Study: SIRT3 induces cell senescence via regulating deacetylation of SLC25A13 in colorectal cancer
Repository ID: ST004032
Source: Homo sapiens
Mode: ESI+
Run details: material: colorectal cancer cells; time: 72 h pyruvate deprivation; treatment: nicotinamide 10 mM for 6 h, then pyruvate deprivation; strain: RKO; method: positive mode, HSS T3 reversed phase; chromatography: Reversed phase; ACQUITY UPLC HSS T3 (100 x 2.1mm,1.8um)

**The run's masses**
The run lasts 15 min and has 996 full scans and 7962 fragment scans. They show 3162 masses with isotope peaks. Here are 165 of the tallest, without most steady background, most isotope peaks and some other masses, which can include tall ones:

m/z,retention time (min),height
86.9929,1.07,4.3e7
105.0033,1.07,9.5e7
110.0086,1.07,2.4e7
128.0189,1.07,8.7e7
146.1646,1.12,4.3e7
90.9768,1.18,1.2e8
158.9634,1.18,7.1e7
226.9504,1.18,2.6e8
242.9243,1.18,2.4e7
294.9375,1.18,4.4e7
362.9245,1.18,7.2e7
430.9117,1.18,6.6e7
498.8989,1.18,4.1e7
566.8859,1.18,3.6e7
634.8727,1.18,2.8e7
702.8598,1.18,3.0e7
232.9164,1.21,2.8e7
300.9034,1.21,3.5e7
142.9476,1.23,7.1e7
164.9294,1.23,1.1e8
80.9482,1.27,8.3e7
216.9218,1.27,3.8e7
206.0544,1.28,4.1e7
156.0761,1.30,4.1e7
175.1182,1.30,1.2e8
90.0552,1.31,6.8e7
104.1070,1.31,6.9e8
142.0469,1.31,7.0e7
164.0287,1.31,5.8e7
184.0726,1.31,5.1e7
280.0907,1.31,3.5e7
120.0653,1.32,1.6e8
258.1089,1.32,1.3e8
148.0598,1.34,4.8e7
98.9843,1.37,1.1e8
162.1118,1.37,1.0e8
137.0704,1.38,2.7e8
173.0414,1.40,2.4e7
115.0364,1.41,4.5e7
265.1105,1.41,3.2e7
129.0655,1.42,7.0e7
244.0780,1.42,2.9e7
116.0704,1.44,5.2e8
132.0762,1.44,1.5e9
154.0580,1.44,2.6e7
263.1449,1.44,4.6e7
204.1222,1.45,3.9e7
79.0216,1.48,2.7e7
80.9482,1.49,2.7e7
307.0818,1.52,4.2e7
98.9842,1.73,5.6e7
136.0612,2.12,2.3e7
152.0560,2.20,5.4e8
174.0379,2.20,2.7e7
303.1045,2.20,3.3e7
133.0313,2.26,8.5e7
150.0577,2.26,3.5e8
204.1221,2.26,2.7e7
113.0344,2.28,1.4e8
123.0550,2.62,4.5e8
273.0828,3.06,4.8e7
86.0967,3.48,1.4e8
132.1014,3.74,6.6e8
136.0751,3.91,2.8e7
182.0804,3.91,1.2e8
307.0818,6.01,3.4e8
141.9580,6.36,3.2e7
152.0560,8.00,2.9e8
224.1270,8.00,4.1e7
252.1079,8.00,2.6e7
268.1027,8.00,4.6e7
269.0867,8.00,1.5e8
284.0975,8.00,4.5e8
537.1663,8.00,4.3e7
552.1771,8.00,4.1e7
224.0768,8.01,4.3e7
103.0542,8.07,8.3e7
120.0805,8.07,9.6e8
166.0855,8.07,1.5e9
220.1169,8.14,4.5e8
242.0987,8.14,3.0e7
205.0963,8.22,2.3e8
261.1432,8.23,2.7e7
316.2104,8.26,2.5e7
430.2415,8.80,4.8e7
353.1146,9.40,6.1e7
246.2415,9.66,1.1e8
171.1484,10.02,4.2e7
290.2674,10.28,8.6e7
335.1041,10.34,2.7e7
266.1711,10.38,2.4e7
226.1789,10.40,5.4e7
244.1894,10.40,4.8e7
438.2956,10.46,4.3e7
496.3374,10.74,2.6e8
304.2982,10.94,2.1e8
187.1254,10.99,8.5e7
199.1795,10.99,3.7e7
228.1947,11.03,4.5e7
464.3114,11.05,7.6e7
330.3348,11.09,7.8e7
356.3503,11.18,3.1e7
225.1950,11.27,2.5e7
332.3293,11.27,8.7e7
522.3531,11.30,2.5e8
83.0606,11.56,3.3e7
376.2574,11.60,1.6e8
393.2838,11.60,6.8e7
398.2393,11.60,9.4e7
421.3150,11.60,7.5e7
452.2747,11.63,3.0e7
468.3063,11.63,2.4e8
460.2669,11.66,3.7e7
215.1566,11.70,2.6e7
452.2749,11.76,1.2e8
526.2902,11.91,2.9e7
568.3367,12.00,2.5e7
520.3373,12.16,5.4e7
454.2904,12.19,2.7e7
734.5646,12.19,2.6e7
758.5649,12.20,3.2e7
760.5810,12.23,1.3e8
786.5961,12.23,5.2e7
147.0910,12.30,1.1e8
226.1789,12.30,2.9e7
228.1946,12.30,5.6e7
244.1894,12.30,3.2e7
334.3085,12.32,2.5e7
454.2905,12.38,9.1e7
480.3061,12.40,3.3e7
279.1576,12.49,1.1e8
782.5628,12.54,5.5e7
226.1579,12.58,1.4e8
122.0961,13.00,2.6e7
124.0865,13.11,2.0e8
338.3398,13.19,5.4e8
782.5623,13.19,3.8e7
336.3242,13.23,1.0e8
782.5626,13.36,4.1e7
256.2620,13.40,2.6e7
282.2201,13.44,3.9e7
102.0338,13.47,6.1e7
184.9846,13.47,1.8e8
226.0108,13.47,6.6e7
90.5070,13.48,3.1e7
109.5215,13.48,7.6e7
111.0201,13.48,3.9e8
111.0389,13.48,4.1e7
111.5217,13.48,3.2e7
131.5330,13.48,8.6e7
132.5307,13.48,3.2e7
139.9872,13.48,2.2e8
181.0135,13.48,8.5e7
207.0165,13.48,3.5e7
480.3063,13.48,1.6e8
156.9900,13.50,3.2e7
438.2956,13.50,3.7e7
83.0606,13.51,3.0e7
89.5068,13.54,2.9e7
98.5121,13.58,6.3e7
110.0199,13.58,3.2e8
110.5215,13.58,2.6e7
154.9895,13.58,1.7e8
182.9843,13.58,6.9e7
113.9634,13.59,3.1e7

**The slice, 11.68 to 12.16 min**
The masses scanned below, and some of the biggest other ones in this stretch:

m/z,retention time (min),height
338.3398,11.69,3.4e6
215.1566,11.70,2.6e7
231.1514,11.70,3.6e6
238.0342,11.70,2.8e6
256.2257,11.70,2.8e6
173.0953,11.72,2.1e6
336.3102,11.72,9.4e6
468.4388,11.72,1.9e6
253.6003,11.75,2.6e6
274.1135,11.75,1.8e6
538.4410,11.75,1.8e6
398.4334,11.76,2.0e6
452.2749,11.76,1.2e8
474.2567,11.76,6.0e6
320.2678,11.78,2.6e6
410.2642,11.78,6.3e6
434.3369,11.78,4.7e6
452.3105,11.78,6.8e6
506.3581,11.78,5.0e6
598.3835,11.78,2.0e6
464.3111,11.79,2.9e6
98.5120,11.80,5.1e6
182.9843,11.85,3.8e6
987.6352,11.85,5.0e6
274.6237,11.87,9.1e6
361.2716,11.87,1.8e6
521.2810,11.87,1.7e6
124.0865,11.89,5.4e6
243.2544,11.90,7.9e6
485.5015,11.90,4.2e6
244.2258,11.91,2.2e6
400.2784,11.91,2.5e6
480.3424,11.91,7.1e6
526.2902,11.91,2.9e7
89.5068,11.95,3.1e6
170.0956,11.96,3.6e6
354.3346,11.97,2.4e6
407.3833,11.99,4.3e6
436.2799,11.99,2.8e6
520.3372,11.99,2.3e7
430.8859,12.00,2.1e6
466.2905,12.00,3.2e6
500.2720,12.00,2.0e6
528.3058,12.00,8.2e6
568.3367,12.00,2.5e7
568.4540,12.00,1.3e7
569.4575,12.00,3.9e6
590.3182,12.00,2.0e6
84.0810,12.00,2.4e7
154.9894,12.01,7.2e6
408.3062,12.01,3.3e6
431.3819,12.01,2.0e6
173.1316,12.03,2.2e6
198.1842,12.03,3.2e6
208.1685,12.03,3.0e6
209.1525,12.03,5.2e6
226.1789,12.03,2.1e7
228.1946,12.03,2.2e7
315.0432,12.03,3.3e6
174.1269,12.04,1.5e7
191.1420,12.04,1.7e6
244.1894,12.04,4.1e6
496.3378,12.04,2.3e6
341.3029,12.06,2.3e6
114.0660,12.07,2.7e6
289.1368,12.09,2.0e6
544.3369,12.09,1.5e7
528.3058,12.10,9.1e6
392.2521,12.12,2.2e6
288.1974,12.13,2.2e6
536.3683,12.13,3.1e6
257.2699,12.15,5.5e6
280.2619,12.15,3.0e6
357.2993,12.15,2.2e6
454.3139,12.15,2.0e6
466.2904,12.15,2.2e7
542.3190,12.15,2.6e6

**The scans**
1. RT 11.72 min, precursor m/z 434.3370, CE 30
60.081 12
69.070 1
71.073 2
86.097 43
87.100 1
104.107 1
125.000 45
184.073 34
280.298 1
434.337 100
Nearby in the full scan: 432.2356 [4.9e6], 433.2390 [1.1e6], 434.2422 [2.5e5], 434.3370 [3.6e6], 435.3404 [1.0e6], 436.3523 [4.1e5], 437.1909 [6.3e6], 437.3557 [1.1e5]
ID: C23H49NO4P+; most likely C23H48NO4P as [M+H]+. No structure assigned. Confidence 0.82.
Peaks: 434.337: precursor | 184.073: C5H15NO4P+ | 125.000: C2H6O4P+ | 86.097: C5H12N+ | 60.081: C3H10N+

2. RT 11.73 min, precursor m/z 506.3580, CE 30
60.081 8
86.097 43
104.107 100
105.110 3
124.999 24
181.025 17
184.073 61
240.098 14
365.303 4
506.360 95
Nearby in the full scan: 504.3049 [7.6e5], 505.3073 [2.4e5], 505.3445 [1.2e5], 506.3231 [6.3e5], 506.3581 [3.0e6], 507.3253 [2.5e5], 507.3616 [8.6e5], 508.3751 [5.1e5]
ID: Tentatively the lipid LPC O-18:2 (C26H52NO6P, [M+H]+). Confidence 0.50.
Peaks: 506.360: precursor | 240.098: C8H19NO5P+ | 184.073: C5H15NO4P+ | 181.025: C5H10O5P+ | 124.999: C2H6O4P+ | 104.107: C5H14NO+ | 86.097: C5H12N+ | 60.081: C3H10N+

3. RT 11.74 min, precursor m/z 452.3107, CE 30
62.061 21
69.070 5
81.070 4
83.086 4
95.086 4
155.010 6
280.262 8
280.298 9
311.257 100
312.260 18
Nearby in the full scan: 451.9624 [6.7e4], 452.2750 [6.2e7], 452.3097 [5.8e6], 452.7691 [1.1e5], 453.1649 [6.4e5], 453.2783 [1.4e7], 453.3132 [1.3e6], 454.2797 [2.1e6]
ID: Ion formula C22H47NO6P+; adduct and structure open. This scan alone may not settle the call. The spectrum may be mixed.

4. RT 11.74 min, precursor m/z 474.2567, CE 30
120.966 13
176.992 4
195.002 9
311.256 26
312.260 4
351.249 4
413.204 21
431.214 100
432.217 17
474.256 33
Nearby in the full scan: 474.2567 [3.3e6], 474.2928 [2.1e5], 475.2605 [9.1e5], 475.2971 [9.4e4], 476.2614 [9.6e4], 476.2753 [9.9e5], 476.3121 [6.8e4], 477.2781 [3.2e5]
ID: Ion formula C21H42NNaO7P+; adduct and structure open.

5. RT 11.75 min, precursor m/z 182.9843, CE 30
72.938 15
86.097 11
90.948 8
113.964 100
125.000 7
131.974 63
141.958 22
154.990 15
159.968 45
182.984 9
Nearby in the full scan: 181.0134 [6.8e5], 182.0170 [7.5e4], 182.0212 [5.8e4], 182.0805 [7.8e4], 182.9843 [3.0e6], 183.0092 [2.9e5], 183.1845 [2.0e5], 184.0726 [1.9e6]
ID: Reads as inorganic or metal-containing ion. Confidence 0.80.

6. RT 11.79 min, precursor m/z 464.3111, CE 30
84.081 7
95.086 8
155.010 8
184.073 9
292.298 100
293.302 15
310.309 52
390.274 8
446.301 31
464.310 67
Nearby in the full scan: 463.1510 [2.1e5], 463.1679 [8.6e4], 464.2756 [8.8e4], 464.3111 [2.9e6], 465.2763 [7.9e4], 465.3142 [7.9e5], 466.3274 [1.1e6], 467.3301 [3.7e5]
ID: Ion formula C23H47NO6P+; adduct and structure open.

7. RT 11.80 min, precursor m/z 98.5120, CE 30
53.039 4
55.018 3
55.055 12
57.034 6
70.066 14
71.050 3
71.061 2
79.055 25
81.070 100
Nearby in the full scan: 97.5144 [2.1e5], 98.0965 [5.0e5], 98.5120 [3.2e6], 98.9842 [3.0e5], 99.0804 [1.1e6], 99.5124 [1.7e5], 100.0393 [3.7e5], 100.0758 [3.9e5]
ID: No confident match or formula.

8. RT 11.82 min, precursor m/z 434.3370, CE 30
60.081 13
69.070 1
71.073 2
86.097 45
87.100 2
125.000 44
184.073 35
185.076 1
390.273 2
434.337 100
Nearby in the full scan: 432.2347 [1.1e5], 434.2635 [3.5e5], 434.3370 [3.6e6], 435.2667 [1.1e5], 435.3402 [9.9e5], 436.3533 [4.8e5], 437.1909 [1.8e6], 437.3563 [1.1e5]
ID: C23H49NO4P+; most likely C23H48NO4P as [M+H]+. No structure assigned. Confidence 0.82.
Peaks: 434.337: precursor | 184.073: C5H15NO4P+ | 125.000: C2H6O4P+ | 86.097: C5H12N+ | 60.081: C3H10N+

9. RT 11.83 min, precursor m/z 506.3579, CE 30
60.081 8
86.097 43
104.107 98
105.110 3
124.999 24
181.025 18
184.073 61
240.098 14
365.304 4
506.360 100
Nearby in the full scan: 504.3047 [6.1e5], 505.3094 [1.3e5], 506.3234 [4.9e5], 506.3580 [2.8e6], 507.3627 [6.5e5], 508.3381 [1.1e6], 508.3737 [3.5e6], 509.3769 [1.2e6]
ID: Tentatively the lipid LPC O-18:2 (C26H52NO6P, [M+H]+). Confidence 0.50.
Peaks: 506.360: precursor | 365.304: C23H41O3+ | 240.098: C8H19NO5P+ | 184.073: C5H15NO4P+ | 181.025: C5H10O5P+ | 124.999: C2H6O4P+ | 104.107: C5H14NO+ | 86.097: C5H12N+ | 60.081: C3H10N+

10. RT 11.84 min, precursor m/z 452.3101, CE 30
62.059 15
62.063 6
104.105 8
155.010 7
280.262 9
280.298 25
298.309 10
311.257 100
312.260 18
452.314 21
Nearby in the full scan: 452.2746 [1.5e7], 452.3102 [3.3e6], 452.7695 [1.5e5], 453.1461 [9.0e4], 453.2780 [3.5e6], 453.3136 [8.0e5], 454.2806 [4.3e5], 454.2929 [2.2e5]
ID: Ion formula probably C22H47NO6P+. This scan alone may not settle the call. The spectrum may be mixed.

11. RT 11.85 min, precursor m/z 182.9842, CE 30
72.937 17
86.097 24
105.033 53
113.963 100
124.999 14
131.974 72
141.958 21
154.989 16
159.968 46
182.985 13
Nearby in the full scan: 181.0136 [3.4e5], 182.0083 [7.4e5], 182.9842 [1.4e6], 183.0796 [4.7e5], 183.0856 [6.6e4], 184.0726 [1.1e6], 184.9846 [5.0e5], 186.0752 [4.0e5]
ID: Reads as inorganic or metal-containing ion. Confidence 0.80.

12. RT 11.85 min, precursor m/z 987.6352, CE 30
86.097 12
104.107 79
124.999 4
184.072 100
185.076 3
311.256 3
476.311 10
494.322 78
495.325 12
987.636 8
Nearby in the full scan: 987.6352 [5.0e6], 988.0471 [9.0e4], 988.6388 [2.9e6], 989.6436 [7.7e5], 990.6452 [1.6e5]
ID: Ion formula probably C48H97N2O14P2+. Confidence 0.88. Likely class: Glycerophospholipids.
Peaks: 987.636: precursor | 476.311: C28H44O6+• | 184.072: C5H15NO4P+ | 124.999: C2H6O4P+ | 104.107: C5H14NO+ | 86.097: C5H12N+

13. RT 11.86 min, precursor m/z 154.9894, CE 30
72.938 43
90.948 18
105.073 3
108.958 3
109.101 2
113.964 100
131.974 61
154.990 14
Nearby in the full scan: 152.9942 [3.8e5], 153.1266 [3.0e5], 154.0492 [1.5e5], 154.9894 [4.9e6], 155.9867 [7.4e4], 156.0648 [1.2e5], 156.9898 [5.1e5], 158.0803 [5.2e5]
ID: Reads as inorganic or metal-containing ion. Confidence 0.80.

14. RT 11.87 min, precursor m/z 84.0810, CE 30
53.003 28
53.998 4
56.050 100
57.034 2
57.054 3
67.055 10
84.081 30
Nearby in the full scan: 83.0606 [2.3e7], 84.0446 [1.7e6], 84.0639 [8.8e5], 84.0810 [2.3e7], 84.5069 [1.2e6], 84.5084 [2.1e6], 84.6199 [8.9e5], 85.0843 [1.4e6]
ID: C5H10N+; most likely C5H9N as [M+H]+. No structure assigned. Confidence 0.70.
Ranked candidates for C5H9N [M+H]+: Pentanenitrile, CCCCC#N (0.31) | 2-methyl-3-methylideneazetidine, C=C1CNC1C (0.04) | other (0.65)
Peaks: 84.081: precursor | 67.055: C5H7+ | 56.050: C3H6N+

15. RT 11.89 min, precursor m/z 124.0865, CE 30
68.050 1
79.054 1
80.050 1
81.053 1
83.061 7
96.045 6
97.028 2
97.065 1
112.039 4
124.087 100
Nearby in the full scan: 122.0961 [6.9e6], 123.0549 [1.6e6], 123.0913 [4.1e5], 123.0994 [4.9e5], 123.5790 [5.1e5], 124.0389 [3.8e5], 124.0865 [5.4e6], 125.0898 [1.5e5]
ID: Ion formula C6H10N3+; adduct and structure open. This scan alone may not settle the call.

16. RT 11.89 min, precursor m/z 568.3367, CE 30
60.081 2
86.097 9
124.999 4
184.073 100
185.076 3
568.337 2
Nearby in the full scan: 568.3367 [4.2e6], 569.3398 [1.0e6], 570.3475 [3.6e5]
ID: Likely the lipid LPC 22:6 (C30H50NO7P, [M+H]+). Confidence 0.84.
Peaks: 568.337: precursor | 184.073: C5H15NO4P+ | 124.999: C2H6O4P+ | 86.097: C5H12N+

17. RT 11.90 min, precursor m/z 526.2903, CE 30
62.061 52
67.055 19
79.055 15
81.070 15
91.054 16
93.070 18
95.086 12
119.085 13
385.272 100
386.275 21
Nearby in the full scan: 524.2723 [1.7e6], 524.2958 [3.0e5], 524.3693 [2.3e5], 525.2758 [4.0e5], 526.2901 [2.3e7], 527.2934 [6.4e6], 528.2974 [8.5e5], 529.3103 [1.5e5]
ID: Fragments are those of a lysophosphatidylethanolamine. Mass fits LPE 22:6, C27H44NO7P, as [M+H]+. The chain is known only by its carbons and double bonds.
Peaks: 119.085: C9H11+ | 95.086: C7H11+ | 93.070: C7H9+ | 91.054: C7H7+ | 81.070: C6H9+ | 79.055: C6H7+ | 67.055: C5H7+ | 62.061: C2H8NO+

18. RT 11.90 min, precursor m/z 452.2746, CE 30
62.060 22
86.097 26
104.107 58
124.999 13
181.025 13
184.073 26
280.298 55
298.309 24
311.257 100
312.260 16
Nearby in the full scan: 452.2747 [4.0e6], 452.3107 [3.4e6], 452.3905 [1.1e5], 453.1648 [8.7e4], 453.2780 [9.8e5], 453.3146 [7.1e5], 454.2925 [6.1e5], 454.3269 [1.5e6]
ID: Ion formula C21H43NO7P+; adduct and structure open. Confidence 1.00.
Peaks: 298.309: C19H40NO+ | 184.073: C5H15NO4P+ | 181.025: C5H10O5P+ | 124.999: C2H6O4P+ | 104.107: C5H14NO+ | 86.097: C5H12N+ | 62.060: C2H8NO+

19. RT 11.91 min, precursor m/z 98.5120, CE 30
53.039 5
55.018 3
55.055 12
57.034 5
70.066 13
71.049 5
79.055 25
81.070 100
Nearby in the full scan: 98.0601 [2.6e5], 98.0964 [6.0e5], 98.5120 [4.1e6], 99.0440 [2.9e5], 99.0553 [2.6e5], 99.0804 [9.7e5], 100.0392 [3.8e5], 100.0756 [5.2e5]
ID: No annotation.

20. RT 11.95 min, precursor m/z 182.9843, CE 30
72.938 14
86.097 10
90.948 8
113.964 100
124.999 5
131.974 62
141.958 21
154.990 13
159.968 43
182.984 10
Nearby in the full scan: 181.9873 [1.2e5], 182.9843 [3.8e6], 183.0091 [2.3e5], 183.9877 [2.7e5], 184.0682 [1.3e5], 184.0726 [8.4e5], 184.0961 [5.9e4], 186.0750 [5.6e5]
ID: Reads as inorganic or metal-containing ion. Confidence 0.80.

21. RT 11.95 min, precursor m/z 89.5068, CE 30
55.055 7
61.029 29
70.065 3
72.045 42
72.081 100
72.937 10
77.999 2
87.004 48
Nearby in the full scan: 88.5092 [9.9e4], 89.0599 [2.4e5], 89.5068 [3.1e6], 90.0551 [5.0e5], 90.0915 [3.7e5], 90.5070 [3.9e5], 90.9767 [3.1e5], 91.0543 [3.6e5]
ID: Unknown.

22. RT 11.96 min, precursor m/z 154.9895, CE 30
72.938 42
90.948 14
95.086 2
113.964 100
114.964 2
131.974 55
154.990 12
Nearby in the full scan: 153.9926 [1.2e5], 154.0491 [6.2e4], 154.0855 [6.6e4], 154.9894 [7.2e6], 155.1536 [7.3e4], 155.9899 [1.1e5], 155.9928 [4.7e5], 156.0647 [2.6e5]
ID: Reads as inorganic or metal-containing ion. Confidence 0.80.

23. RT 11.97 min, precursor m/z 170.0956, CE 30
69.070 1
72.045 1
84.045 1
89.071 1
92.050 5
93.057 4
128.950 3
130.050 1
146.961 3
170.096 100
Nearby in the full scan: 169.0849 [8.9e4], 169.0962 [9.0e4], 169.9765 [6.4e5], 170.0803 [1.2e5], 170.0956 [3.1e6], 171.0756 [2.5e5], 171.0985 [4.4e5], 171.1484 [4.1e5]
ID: Ion formula C12H12N+; adduct and structure open.

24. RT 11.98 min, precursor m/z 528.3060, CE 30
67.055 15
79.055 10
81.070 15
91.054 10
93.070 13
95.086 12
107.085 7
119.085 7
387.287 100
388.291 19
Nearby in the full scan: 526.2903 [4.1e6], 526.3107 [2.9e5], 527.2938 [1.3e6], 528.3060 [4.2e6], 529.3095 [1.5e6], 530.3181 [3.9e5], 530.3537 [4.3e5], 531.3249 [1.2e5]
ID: Lipid: LPE 22:5 (C27H46NO7P, [M+H]+).
Peaks: 119.085: C9H11+ | 107.085: C8H11+ | 95.086: C7H11+ | 93.070: C7H9+ | 91.054: C7H7+ | 81.070: C6H9+ | 79.055: C6H7+ | 67.055: C5H7+

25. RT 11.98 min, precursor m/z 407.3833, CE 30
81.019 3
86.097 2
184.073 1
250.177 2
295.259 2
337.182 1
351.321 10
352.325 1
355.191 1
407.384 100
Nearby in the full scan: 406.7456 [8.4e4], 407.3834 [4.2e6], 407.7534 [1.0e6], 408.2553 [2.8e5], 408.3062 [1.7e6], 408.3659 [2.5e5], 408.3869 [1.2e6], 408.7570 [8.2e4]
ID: Mass differences fit C4H8 to 351.321. By mass alone: 86.097 C5H12N+.

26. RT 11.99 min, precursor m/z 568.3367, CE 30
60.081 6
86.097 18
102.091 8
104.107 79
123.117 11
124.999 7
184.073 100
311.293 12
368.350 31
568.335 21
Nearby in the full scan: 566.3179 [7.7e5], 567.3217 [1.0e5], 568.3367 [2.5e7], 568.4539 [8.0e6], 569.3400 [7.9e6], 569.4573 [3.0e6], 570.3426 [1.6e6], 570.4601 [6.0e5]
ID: Level 3: LPC 22:6 | C30H50NO7P | [M+H]+.
Peaks: 568.335: precursor | 184.073: C5H15NO4P+ | 124.999: C2H6O4P+ | 123.117: C9H15+ | 104.107: C5H14NO+ | 102.091: C5H12NO+ | 86.097: C5H12N+ | 60.081: C3H10N+

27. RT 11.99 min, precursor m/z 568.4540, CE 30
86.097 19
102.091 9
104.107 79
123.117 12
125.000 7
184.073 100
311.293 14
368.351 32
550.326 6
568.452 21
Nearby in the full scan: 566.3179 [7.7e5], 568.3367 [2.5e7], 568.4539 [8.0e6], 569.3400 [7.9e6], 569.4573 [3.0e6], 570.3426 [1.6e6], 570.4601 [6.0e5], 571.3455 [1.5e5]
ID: By mass alone: 123.117 C9H15+, 104.107 C5H14NO+, 102.091 C5H12NO+, 86.097 C5H12N+. Commonly read as 104.107 (choline), though other structures fit. The spectrum may be mixed.

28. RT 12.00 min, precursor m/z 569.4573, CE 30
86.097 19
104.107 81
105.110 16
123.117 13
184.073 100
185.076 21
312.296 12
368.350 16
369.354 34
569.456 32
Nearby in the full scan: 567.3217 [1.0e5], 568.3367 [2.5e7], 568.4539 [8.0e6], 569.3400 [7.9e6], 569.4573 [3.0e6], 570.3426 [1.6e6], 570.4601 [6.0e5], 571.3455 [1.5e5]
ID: By mass alone: 123.117 C9H15+, 104.107 C5H14NO+, 86.097 C5H12N+. Commonly read as 104.107 (choline), though other structures fit. The spectrum may be mixed.

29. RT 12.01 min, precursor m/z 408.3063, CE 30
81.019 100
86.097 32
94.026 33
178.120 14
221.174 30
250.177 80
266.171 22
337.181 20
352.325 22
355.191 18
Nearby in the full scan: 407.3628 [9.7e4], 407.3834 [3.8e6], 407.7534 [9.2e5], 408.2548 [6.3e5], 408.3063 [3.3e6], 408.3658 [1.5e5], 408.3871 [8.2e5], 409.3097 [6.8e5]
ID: Ion formula probably C22H43NNaO4+. Confidence 0.52.
Peaks: 266.171: C13H25NNaO3+ | 250.177: C13H25NNaO2+ | 221.174: C11H25O4+ | 178.120: C9H17NNaO+ | 94.026: C3H5NNaO+ | 86.097: C5H12N+

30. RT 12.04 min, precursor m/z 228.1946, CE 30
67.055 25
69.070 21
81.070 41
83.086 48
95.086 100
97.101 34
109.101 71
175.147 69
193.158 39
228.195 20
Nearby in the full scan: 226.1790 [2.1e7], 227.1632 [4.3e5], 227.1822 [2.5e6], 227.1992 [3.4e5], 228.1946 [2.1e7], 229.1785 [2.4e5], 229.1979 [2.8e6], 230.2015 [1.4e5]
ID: Ion formula C13H26NO2+; adduct and structure open. Confidence 1.00. Likely class: Fatty Acyls.
Peaks: 228.195: precursor | 193.158: C13H21O+ | 175.147: C13H19+ | 109.101: C8H13+ | 97.101: C7H13+ | 95.086: C7H11+ | 83.086: C6H11+ | 81.070: C6H9+ | 69.070: C5H9+ | 67.055: C5H7+

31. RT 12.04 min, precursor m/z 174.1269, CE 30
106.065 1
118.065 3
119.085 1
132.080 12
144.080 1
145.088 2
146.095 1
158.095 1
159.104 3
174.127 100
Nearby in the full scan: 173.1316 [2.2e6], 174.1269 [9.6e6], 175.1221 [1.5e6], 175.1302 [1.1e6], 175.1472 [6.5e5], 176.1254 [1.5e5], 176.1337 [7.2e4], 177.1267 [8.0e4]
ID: [M+H]+ of C12H15N, probably 2,2,4-Trimethyl-1,2-dihydroquinoline, CC1=CC(C)(C)Nc2ccccc21. Confidence 0.87.
Ranked candidates for C12H15N [M+H]+: 2,2,4-Trimethyl-1,2-dihydroquinoline, CC1=CC(C)(C)Nc2ccccc21 (0.87) | other (0.13)
Peaks: 174.127: precursor | 159.104: C11H13N+• | 158.095: C11H12N+ | 146.095: C10H12N+ | 145.088: C10H11N+• | 144.080: C10H10N+ | 132.080: C9H10N+ | 119.085: C9H11+ | 118.065: C8H8N+ | 106.065: C7H8N+

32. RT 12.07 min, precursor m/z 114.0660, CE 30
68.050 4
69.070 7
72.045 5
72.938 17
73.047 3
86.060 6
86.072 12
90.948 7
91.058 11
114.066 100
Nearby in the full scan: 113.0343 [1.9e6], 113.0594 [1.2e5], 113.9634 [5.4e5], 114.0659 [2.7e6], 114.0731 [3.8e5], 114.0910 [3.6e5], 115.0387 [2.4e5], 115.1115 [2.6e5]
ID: Ion formula probably C4H8N3O+. The call may need more than this one scan.

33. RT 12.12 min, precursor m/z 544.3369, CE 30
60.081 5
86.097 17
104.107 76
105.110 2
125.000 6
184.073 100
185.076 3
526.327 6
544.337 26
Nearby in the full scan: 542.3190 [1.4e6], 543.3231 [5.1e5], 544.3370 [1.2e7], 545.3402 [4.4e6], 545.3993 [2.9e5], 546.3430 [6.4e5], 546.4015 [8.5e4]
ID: Lipid: LPC 20:4 (C28H50NO7P, [M+H]+). The chain is known only by its carbons and double bonds.
Peaks: 544.337: precursor | 526.327: C28H49NO6P+ | 184.073: C5H15NO4P+ | 125.000: C2H6O4P+ | 104.107: C5H14NO+ | 86.097: C5H12N+ | 60.081: C3H10N+

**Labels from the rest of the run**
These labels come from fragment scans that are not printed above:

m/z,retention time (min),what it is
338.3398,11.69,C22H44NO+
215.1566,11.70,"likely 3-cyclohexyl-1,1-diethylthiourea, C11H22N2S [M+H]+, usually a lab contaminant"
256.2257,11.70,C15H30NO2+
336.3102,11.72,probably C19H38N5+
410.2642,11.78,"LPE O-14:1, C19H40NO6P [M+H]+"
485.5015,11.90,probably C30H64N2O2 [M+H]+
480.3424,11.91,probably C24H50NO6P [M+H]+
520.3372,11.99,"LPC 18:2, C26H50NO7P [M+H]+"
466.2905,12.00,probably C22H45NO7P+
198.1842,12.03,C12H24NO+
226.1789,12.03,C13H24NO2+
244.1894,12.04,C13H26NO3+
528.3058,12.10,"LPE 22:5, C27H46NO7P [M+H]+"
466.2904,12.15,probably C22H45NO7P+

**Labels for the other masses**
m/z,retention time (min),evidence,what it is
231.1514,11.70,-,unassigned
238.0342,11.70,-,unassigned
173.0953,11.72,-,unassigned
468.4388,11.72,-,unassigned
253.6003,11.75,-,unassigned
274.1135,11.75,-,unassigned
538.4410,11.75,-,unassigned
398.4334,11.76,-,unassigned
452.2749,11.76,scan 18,C21H43NO7P+
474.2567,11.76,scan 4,probably C21H42NNaO7P+
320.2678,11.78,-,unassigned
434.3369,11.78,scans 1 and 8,probably C23H48NO4P [M+H]+
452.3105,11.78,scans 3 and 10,probably C22H47NO6P+ (the spectrum may be mixed)
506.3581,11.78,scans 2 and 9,"tentatively LPC O-18:2, C26H52NO6P [M+H]+"
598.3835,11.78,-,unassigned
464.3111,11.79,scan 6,probably C23H47NO6P+
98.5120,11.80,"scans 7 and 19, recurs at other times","unassigned (perhaps background, or a peak's tail)"
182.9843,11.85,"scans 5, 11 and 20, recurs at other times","probably an inorganic or metal-containing ion (perhaps background, or a peak's tail)"
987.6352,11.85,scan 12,tentatively C48H97N2O14P2+
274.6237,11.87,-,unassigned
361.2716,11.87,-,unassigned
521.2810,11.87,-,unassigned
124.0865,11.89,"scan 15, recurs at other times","probably C6H10N3+ (perhaps background, or a peak's tail)"
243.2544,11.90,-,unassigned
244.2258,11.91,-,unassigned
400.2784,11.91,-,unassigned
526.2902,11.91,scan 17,"LPE 22:6, C27H44NO7P [M+H]+"
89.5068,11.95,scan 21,unassigned
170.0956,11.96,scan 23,probably C12H12N+
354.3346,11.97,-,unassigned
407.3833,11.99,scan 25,unassigned
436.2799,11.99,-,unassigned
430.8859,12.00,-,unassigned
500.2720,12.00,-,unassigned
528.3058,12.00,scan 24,"LPE 22:5, C27H46NO7P [M+H]+"
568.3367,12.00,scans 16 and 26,"likely LPC 22:6, C30H50NO7P [M+H]+"
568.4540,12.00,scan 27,unassigned
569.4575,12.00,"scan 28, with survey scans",probably an isotope peak of 568.4540
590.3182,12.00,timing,probably [M+Na]+ of the molecule that gives 568.3367 (likely LPC 22:6)
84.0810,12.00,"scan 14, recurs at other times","probably C5H9N [M+H]+ (perhaps background, or a peak's tail)"
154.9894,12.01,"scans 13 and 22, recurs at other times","probably an inorganic or metal-containing ion (perhaps background, or a peak's tail)"
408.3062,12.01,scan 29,tentatively C22H43NNaO4+
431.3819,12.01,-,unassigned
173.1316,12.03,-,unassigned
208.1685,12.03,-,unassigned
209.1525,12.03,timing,probably [M+H-H2O]+ of the molecule that gives 244.1894 (C13H22O3)
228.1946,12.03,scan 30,C13H26NO2+
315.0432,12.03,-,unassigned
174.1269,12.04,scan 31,"likely 2,2,4-Trimethyl-1,2-dihydroquinoline, C12H15N [M+H]+, usually a lab contaminant"
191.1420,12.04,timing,probably [M+H-2H2O]+ of the molecule that gives 244.1894 (C13H22O3)
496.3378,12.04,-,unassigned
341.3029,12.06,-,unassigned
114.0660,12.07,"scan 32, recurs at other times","tentatively C4H8N3O+ (perhaps background, or a peak's tail)"
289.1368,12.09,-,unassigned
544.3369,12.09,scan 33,"LPC 20:4, C28H50NO7P [M+H]+"
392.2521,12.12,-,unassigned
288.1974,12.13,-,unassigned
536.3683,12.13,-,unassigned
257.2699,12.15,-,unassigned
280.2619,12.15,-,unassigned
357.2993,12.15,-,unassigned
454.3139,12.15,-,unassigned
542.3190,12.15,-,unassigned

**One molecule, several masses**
- At 12.00 min, 2 masses probably come from one molecule, likely LPC 22:6 (C30H50NO7P): 568.3367 [M+H]+ and 590.3182 [M+Na]+.
- At 12.04 min, 3 masses probably come from one molecule, C13H22O3: 244.1894 [M+NH4]+, 209.1525 [M+H-H2O]+ and 191.1420 [M+H-2H2O]+.